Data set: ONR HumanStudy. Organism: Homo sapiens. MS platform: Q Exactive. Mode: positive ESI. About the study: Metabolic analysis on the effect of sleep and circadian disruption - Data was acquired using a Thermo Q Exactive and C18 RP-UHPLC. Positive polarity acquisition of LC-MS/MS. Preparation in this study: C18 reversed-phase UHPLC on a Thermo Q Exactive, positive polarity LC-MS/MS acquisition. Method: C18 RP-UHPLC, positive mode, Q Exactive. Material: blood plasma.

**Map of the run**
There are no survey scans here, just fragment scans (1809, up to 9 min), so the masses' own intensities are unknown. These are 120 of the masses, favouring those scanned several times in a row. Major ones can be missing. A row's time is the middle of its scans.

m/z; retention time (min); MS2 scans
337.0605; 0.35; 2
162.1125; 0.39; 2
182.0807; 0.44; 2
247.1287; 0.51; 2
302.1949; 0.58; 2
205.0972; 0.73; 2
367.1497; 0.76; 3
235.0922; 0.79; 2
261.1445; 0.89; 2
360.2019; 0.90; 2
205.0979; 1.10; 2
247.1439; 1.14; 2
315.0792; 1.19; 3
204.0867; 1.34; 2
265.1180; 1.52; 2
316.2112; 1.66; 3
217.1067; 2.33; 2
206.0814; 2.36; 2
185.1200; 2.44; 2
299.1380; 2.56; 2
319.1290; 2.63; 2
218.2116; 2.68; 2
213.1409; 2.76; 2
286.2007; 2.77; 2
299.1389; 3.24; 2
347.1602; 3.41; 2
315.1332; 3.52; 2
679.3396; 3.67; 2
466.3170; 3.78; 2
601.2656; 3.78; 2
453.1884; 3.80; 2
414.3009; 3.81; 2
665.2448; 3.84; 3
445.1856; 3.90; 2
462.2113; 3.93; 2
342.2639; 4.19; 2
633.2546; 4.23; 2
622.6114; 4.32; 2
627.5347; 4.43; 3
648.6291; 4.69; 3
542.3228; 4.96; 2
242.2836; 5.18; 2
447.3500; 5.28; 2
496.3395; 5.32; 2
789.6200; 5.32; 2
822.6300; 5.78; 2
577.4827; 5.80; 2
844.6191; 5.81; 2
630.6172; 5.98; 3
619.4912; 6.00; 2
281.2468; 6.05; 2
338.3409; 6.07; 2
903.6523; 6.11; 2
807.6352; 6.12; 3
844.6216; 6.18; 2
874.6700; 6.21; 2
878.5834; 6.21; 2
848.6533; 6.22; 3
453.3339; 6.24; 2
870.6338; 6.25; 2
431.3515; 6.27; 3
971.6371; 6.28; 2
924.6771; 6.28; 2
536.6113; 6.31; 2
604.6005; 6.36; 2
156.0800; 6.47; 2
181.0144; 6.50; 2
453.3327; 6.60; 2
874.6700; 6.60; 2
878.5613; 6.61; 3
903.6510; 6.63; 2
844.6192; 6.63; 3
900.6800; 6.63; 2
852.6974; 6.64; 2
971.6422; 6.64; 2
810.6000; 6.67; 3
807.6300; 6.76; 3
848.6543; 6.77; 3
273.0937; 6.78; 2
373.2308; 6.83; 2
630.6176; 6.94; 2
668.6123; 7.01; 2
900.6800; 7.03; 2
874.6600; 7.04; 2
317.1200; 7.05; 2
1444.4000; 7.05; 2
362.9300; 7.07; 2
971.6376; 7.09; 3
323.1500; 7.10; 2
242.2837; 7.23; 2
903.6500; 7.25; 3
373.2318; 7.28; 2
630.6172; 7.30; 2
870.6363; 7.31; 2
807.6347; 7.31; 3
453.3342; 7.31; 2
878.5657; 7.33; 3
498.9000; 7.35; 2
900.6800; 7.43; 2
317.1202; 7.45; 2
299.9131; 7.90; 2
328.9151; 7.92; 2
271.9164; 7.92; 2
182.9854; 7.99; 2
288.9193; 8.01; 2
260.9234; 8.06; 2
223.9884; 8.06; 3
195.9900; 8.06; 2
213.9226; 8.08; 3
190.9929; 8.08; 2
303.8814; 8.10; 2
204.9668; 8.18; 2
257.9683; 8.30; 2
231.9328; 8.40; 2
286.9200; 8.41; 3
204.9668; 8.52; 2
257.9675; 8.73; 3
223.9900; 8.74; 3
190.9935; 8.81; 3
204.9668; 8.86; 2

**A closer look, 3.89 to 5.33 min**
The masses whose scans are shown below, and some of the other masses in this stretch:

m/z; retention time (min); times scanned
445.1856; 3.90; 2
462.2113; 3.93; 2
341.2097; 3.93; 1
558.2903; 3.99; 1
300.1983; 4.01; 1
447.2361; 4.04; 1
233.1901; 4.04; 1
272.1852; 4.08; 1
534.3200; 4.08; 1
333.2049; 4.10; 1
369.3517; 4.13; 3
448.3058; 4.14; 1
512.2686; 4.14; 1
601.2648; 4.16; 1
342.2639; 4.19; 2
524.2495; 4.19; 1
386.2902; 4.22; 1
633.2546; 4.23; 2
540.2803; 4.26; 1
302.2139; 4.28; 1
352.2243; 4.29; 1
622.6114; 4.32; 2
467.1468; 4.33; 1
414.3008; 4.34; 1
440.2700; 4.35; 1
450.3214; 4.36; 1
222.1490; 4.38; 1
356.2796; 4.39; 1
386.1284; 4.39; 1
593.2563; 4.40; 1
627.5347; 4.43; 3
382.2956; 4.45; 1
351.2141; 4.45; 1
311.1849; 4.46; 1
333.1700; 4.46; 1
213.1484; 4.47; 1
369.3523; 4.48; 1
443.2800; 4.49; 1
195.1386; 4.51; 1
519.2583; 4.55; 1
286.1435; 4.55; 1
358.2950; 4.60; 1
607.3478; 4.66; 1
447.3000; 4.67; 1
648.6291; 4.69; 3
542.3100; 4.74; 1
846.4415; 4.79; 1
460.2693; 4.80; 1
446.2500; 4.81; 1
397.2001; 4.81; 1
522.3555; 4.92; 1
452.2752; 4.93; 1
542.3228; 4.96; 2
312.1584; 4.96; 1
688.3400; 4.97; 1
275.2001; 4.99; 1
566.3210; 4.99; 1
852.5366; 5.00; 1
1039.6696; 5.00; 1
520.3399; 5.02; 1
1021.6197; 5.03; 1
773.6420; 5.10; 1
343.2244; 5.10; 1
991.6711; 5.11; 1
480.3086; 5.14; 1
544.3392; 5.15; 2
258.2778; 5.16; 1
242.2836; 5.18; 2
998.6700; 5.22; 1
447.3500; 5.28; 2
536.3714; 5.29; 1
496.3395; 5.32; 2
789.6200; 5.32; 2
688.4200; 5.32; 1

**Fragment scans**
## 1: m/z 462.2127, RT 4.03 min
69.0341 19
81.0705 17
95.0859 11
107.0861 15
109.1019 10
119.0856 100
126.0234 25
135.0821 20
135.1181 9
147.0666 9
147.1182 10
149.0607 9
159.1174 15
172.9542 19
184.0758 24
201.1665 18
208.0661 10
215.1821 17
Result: Composition C24H32NO8+; not identified further. This scan alone may not settle the call. (p = 0.94).
Assigned peaks: 69.0341 C4H5O+ | 81.0705 C6H9+ | 95.0859 C7H11+ | 107.0861 C8H11+ | 109.1019 C8H13+ | 119.0856 C9H11+ | 159.1174 C12H15+ | 184.0758 C12H10NO+

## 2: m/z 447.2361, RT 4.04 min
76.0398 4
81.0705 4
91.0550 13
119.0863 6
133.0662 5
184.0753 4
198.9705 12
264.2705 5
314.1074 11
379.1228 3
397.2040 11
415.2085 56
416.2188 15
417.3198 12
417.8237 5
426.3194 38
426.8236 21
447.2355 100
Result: Best ion formula, uncertain: C23H36NaO7+. This scan alone may not settle the call.

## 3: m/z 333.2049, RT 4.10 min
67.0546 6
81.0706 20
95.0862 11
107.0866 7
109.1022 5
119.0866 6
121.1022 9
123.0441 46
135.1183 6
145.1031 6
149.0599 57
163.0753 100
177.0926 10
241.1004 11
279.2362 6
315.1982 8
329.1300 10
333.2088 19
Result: Composition C20H29O4+; not identified further. (p = 0.94).
Assigned peaks: 67.0546 C5H7+ | 81.0706 C6H9+ | 95.0862 C7H11+ | 109.1022 C8H13+ | 123.0441 C7H7O2+ | 149.0599 C9H9O2+ | 163.0753 C10H11O2+ | 333.2088 C20H29O4+ precursor

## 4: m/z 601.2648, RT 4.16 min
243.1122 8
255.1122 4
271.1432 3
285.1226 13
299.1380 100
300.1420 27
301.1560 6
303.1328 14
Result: Composition C33H37N4O7+; not identified further. (p = 0.95).
Assigned peaks: 243.1122 C14H15N2O2+ | 285.1226 C16H17N2O3+ | 299.1380 C17H19N2O3+ | 301.1560 C17H21N2O3+ | 303.1328 C16H19N2O4+

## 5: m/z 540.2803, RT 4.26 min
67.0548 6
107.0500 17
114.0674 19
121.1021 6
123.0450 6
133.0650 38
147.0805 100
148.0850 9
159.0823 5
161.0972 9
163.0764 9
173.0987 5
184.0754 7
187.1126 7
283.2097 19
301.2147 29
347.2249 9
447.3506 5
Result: Small ions: 123.0450 C7H7O2+, 121.1021 C9H13+, 107.0500 C7H7O+, 67.0548 C5H7+. No formula scored well. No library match.

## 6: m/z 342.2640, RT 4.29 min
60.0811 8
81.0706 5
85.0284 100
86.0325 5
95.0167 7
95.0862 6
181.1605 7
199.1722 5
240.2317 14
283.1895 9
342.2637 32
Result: CAR 12:1, C19H35NO4, [M+H]+; acylcarnitine by its class-specific fragments.
Assigned peaks: 60.0811 C3H10N+ | 81.0706 C6H9+ | 85.0284 C4H5O2+ | 95.0862 C7H11+ | 240.2317 C15H30NO+ | 283.1895 C16H27O4+ (loss of C3H9N) | 342.2637 C19H36NO4+ precursor

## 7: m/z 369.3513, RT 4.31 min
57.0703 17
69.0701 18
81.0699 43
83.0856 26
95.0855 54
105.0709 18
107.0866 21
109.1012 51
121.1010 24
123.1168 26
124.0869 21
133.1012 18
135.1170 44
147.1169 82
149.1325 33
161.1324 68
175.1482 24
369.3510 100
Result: Composition C27H45+; not identified further. (p = 1.00).
Assigned peaks: 57.0703 C4H9+ | 69.0701 C5H9+ | 81.0699 C6H9+ | 83.0856 C6H11+ | 95.0855 C7H11+ | 105.0709 C8H9+ | 109.1012 C8H13+ | 121.1010 C9H13+ | 123.1168 C9H15+ | 133.1012 C10H13+ | 135.1170 C10H15+ | 147.1169 C11H15+ | 149.1325 C11H17+ | 161.1324 C12H17+ | 175.1482 C13H19+ | 369.3510 C27H45+ precursor

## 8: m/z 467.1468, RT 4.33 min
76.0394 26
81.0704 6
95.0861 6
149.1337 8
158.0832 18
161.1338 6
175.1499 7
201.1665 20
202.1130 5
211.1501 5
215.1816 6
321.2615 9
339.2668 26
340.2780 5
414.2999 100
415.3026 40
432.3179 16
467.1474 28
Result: Small ions: 95.0861 C7H11+, 81.0704 C6H9+, 76.0394 C2H6NO2+. No formula scored well. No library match.

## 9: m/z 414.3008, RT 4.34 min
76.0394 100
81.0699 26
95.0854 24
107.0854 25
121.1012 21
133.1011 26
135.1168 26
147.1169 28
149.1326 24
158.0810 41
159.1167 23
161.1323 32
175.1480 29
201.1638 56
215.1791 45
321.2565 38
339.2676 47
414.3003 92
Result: Composition C26H40NO3+; not identified further. Possibly formed in the source. (p = 1.00).
Assigned peaks: 76.0394 C2H6NO2+ | 81.0699 C6H9+ | 95.0854 C7H11+ | 107.0854 C8H11+ | 121.1012 C9H13+ | 133.1011 C10H13+ | 135.1168 C10H15+ | 147.1169 C11H15+ | 149.1326 C11H17+ | 158.0810 C7H12NO3+ | 159.1167 C12H15+ | 161.1323 C12H17+ | 175.1480 C13H19+ | 201.1638 C15H21+ | 215.1791 C16H23+ | 321.2565 C24H33+ (loss of C2H7NO3) | 339.2676 C24H35O+ (loss of C2H5NO2) | 414.3003 C26H40NO3+ precursor

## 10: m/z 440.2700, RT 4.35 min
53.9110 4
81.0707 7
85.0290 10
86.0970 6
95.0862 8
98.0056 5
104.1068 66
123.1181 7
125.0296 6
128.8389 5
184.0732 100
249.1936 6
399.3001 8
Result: Small ions: 104.1068 C5H14NO+, 95.0862 C7H11+, 86.0970 C5H12N+, 85.0290 C4H5O2+, 81.0707 C6H9+. Possible markers: 104.1068 (choline). No formula scored well. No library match.

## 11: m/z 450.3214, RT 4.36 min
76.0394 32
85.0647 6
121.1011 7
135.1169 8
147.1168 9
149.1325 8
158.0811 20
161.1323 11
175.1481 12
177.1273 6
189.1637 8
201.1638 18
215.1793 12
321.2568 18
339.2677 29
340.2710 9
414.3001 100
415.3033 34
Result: [M+H]+, C26H43NO5, CC(CCC(=O)NCC(=O)O)C1CCC2C3C(O)CC4CC(O)CCC4(C)C3CCC12C, Glycoursodeoxycholic acid [level 2].
Assigned peaks: 76.0394 C2H6NO2+ | 85.0647 C5H9O+ | 121.1011 C9H13+ | 135.1169 C10H15+ | 147.1168 C11H15+ | 149.1325 C11H17+ | 158.0811 C7H12NO3+ from *C(C)CCC(=O)NCC(=O)O | 161.1323 C12H17+ | 175.1481 C13H19+ | 177.1273 C12H17O+ | 189.1637 C14H21+ | 201.1638 C15H21+ | 215.1793 C16H23+ | 321.2568 C24H33+ | 339.2677 C24H35O+ | 414.3001 C26H40NO3+ (loss of 2 H2O)

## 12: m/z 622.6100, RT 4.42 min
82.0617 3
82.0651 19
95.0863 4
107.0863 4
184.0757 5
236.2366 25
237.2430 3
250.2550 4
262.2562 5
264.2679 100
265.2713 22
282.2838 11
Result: Likely formula C40H79NO3 ([M+H]+, ion C40H80NO3+). (p = 0.97). Class: Sphingolipids.
Assigned peaks: 82.0651 C5H8N+ | 95.0863 C7H11+ | 236.2366 C16H30N+ | 264.2679 C18H34N+

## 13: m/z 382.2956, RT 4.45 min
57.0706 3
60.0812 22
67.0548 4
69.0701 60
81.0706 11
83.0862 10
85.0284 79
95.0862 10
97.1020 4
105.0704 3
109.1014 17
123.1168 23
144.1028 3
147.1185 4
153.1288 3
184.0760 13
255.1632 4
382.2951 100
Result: Composition C22H40NO4+; not identified further. (p = 1.00).
Assigned peaks: 57.0706 C4H9+ | 60.0812 C3H10N+ | 67.0548 C5H7+ | 69.0701 C5H9+ | 81.0706 C6H9+ | 83.0862 C6H11+ | 85.0284 C4H5O2+ | 95.0862 C7H11+ | 97.1020 C7H13+ | 109.1014 C8H13+ | 123.1168 C9H15+ | 144.1028 C7H14NO2+ | 382.2951 C22H40NO4+ precursor

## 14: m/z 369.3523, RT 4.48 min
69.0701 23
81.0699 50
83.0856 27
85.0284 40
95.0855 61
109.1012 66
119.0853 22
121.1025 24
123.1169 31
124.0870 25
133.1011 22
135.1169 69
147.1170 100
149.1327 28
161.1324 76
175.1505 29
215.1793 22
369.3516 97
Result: Formula only (level 4): ion C27H45+; adduct uncertain.
Assigned peaks: 69.0701 C5H9+ | 81.0699 C6H9+ | 83.0856 C6H11+ | 95.0855 C7H11+ | 109.1012 C8H13+ | 119.0853 C9H11+ | 123.1169 C9H15+ | 133.1011 C10H13+ | 135.1169 C10H15+ | 147.1170 C11H15+ | 149.1327 C11H17+ | 161.1324 C12H17+ | 215.1793 C16H23+ | 369.3516 C27H45+ precursor

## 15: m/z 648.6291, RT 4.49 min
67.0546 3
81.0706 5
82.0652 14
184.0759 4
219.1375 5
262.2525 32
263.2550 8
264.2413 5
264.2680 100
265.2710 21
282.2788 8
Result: Lipid: Cer 42:2;O2 (C42H81NO3, [M+H]+).
Assigned peaks: 81.0706 C6H9+ | 82.0652 C5H8N+ | 219.1375 C14H19O2+ | 262.2525 C18H32N+ | 264.2680 C18H34N+ | 282.2788 C18H36NO+

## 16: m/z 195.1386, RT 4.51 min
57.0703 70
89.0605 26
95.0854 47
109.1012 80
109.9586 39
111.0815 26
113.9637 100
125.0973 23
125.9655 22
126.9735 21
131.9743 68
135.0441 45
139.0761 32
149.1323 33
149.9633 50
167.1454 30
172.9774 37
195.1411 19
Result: Composition C12H19O2+; not identified further. This scan alone may not settle the call.

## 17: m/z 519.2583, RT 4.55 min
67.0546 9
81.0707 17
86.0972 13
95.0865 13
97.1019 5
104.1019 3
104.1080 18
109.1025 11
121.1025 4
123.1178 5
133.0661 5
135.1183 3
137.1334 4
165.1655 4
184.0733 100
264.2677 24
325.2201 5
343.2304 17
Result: Small ions: 123.1178 C9H15+, 95.0865 C7H11+, 86.0972 C5H12N+, 81.0707 C6H9+, 67.0546 C5H7+. No formula scored well. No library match.

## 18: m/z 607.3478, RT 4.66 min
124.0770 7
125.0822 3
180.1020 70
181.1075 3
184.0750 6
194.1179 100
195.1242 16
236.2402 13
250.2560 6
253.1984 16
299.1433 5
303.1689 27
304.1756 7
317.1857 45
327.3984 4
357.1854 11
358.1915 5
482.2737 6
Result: Likely formula C34H46N4O6 ([M+H]+, ion C34H47N4O6+). (p = 0.94).
Assigned peaks: 180.1020 C10H14NO2+ | 184.0750 C12H10NO+ | 194.1179 C11H16NO2+ | 299.1433 C22H19O+ | 303.1689 C17H23N2O3+ | 304.1756 C14H26NO6+ | 317.1857 C18H25N2O3+ | 357.1854 C25H25O2+

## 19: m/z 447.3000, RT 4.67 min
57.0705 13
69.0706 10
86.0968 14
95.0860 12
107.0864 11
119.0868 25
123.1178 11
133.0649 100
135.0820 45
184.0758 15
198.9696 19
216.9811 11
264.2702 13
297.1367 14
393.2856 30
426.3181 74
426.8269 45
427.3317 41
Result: Small ions: 123.1178 C9H15+, 107.0864 C8H11+, 95.0860 C7H11+, 86.0968 C5H12N+, 69.0706 C5H9+, 57.0705 C4H9+. No formula scored well. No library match.

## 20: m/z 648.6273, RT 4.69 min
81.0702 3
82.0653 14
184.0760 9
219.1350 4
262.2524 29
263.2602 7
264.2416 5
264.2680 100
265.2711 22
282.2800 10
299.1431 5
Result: Fragments are those of a ceramide. Mass fits Cer 18:1;O2/24:1, C42H81NO3, as [M+H]+.
Assigned peaks: 82.0653 C5H8N+ | 262.2524 C18H32N+ | 264.2680 C18H34N+ | 282.2800 C18H36NO+

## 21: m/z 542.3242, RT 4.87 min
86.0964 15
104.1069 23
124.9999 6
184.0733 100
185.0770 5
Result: lysophosphatidylcholine; LPC 20:5; C28H48NO7P; [M+H]+.
Assigned peaks: 86.0964 C5H12N+ | 104.1069 C5H14NO+ | 124.9999 C2H6O4P+ | 184.0733 C5H15NO4P+

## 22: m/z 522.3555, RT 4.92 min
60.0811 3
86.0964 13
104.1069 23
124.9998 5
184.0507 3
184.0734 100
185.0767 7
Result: lysophosphatidylcholine; LPC 18:1; C26H52NO7P; [M+H]+.
Assigned peaks: 86.0964 C5H12N+ | 104.1069 C5H14NO+ | 124.9998 C2H6O4P+ | 184.0734 C5H15NO4P+

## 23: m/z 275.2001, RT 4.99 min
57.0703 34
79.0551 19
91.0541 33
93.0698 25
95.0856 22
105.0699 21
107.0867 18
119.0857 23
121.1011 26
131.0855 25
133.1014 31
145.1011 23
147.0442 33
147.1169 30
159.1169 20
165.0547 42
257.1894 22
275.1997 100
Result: Composition C18H27O2+; not identified further. (p = 0.99).
Assigned peaks: 57.0703 C4H9+ | 79.0551 C6H7+ | 91.0541 C7H7+ | 93.0698 C7H9+ | 95.0856 C7H11+ | 105.0699 C8H9+ | 119.0857 C9H11+ | 121.1011 C9H13+ | 131.0855 C10H11+ | 133.1014 C10H13+ | 145.1011 C11H13+ | 147.0442 C9H7O2+ | 147.1169 C11H15+ | 159.1169 C12H15+ | 257.1894 C18H25O+ (loss of H2O) | 275.1997 C18H27O2+ precursor

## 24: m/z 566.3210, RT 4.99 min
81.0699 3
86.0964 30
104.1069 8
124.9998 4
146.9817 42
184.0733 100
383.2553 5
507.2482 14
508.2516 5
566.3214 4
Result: Elutes with scan 22, and together they fit one molecule, C26H52NO7P, as [M+H]+ there and [M+2Na-H]+ here. Without that clue: Composition C28H50NNaO7P+; not identified further. (p = 0.95). Class: Glycerophospholipids.
Assigned peaks: 86.0964 C5H12N+ | 104.1069 C5H14NO+ | 146.9817 C2H5NaO4P+ | 507.2482 C25H41NaO7P+ (loss of C3H9N) | 566.3214 C28H50NNaO7P+ precursor

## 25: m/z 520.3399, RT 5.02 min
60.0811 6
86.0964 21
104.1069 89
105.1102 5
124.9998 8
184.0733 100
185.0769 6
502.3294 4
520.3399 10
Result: Fragments are those of a lysophosphatidylcholine. Mass fits LPC 18:2, C26H50NO7P, as [M+H]+. The chain is known only by its carbons and double bonds.
Assigned peaks: 60.0811 C3H10N+ | 86.0964 C5H12N+ | 104.1069 C5H14NO+ | 124.9998 C2H6O4P+ | 184.0733 C5H15NO4P+ | 520.3399 C26H51NO7P+ precursor

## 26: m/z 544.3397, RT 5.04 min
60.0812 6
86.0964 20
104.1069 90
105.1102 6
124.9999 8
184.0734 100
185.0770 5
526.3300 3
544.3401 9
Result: Fragments are those of a lysophosphatidylcholine. Mass fits LPC 20:4, C28H50NO7P, as [M+H]+.
Assigned peaks: 60.0812 C3H10N+ | 86.0964 C5H12N+ | 104.1069 C5H14NO+ | 124.9999 C2H6O4P+ | 184.0734 C5H15NO4P+ | 544.3401 C28H51NO7P+ precursor

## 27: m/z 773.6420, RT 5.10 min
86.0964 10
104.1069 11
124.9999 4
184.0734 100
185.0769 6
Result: Small ions: 104.1069 C5H14NO+, 86.0964 C5H12N+. No formula scored well. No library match.

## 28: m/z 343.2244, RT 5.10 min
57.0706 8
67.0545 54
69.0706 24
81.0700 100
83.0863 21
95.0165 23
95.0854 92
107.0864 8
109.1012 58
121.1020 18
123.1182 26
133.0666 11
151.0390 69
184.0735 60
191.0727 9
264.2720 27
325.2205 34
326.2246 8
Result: Small ions: 121.1020 C9H13+, 109.1012 C8H13+, 107.0864 C8H11+, 95.0854 C7H11+, 83.0863 C6H11+, 81.0700 C6H9+, 69.0706 C5H9+, 67.0545 C5H7+, 57.0706 C4H9+. No formula scored well. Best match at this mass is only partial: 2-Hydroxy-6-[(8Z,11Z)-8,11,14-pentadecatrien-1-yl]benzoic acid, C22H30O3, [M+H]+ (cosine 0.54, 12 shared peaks).

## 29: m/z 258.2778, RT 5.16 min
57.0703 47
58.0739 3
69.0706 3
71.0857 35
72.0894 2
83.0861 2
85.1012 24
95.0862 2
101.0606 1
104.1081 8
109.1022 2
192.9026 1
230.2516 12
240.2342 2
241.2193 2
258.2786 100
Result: Composition C16H36NO+; not identified further. (p = 1.00).
Assigned peaks: 57.0703 C4H9+ | 69.0706 C5H9+ | 71.0857 C5H11+ | 83.0861 C6H11+ | 85.1012 C6H13+ | 95.0862 C7H11+ | 258.2786 C16H36NO+ precursor

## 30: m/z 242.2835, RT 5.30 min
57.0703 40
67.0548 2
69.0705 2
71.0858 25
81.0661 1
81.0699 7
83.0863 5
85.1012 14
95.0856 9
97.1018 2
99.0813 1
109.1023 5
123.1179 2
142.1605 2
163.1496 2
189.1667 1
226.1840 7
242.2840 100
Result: Composition C16H36N+; not identified further. (p = 1.00).
Assigned peaks: 57.0703 C4H9+ | 69.0705 C5H9+ | 71.0858 C5H11+ | 83.0863 C6H11+ | 85.1012 C6H13+ | 97.1018 C7H13+ | 242.2840 C16H36N+ precursor

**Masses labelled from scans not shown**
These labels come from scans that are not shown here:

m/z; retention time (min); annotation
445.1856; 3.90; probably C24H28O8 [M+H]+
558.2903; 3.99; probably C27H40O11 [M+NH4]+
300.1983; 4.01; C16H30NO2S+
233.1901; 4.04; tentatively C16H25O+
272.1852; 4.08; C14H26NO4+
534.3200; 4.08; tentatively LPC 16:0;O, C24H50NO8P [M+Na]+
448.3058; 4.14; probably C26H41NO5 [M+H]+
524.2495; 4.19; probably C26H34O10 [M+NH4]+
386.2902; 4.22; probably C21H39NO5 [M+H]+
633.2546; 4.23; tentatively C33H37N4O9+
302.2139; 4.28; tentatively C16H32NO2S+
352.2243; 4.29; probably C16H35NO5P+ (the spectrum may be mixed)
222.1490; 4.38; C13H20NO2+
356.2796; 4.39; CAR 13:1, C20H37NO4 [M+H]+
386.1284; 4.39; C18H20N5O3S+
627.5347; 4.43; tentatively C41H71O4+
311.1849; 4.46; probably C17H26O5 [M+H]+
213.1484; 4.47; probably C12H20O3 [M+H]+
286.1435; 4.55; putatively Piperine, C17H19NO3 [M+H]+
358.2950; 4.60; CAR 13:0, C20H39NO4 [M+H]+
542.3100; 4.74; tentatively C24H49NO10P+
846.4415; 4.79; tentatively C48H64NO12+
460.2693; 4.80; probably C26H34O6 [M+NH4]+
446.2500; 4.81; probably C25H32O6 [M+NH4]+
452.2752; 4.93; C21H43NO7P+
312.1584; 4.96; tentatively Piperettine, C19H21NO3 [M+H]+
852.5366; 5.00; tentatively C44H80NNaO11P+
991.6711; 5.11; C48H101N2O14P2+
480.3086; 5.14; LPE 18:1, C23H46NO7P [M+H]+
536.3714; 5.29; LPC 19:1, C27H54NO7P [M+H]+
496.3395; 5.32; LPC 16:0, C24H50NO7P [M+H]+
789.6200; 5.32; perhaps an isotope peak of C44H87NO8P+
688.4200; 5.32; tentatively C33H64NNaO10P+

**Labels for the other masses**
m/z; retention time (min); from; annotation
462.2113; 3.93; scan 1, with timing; probably [M+NH4]+ of the molecule that gives 445.1856 (C24H28O8)
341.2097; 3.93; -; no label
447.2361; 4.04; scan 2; tentatively C23H36NaO7+
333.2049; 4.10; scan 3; C20H29O4+
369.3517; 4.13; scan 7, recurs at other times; C27H45+ (perhaps background, or a peak's tail)
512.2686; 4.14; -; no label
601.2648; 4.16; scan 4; C33H37N4O7+
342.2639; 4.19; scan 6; CAR 12:1, C19H35NO4 [M+H]+
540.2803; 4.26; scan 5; no label
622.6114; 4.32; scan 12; probably C40H79NO3 [M+H]+
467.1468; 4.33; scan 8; no label
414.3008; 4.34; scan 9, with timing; probably [M+H-2H2O]+ of the molecule that gives 450.3214 (putatively Glycoursodeoxycholic acid)
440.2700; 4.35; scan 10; no label
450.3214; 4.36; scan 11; putatively Glycoursodeoxycholic acid, C26H43NO5 [M+H]+
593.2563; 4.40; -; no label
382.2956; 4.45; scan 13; C22H40NO4+
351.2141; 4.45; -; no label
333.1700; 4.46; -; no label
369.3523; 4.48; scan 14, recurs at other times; C27H45+ (perhaps background, or a peak's tail)
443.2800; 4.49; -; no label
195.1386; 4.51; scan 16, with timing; probably [M+H-H2O]+ of the molecule that gives 213.1484 (C12H20O3)
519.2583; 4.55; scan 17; no label
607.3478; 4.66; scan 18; probably C34H46N4O6 [M+H]+
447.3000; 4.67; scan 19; no label
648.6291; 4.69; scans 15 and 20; Cer 42:2;O2, C42H81NO3 [M+H]+
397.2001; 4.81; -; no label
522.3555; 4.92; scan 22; LPC 18:1, C26H52NO7P [M+H]+
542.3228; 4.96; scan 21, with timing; LPC 20:5, C28H48NO7P [M+H]+, though it may just be [M+Na]+ of the molecule that gives 520.3399 (LPC 18:2)
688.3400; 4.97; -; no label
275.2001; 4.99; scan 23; C18H27O2+
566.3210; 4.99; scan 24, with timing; C28H50NNaO7P+, though it may just be [M+2Na-H]+ of the molecule that gives 522.3555 (LPC 18:1)
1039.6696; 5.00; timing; probably [2M+H]+ of the molecule that gives 520.3399 (LPC 18:2)
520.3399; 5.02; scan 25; LPC 18:2, C26H50NO7P [M+H]+
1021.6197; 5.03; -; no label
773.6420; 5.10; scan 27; no label
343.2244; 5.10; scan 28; no label
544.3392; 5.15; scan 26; LPC 20:4, C28H50NO7P [M+H]+
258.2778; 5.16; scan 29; C16H36NO+
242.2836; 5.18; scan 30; C16H36N+
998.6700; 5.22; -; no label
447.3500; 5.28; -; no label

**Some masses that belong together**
- At 3.90 min, 2 masses probably come from one molecule, C24H28O8: 445.1856 [M+H]+ and 462.2113 [M+NH4]+.
- At 4.36 min, 2 masses probably come from one molecule, putatively Glycoursodeoxycholic acid (C26H43NO5): 450.3214 [M+H]+ and 414.3008 [M+H-2H2O]+.
- At 4.47 min, 2 masses probably come from one molecule, C12H20O3: 213.1484 [M+H]+ and 195.1386 [M+H-H2O]+.
- At 5.02 min, 2 masses probably come from one molecule, LPC 18:2 (C26H50NO7P): 520.3399 [M+H]+ and 1039.6696 [2M+H]+.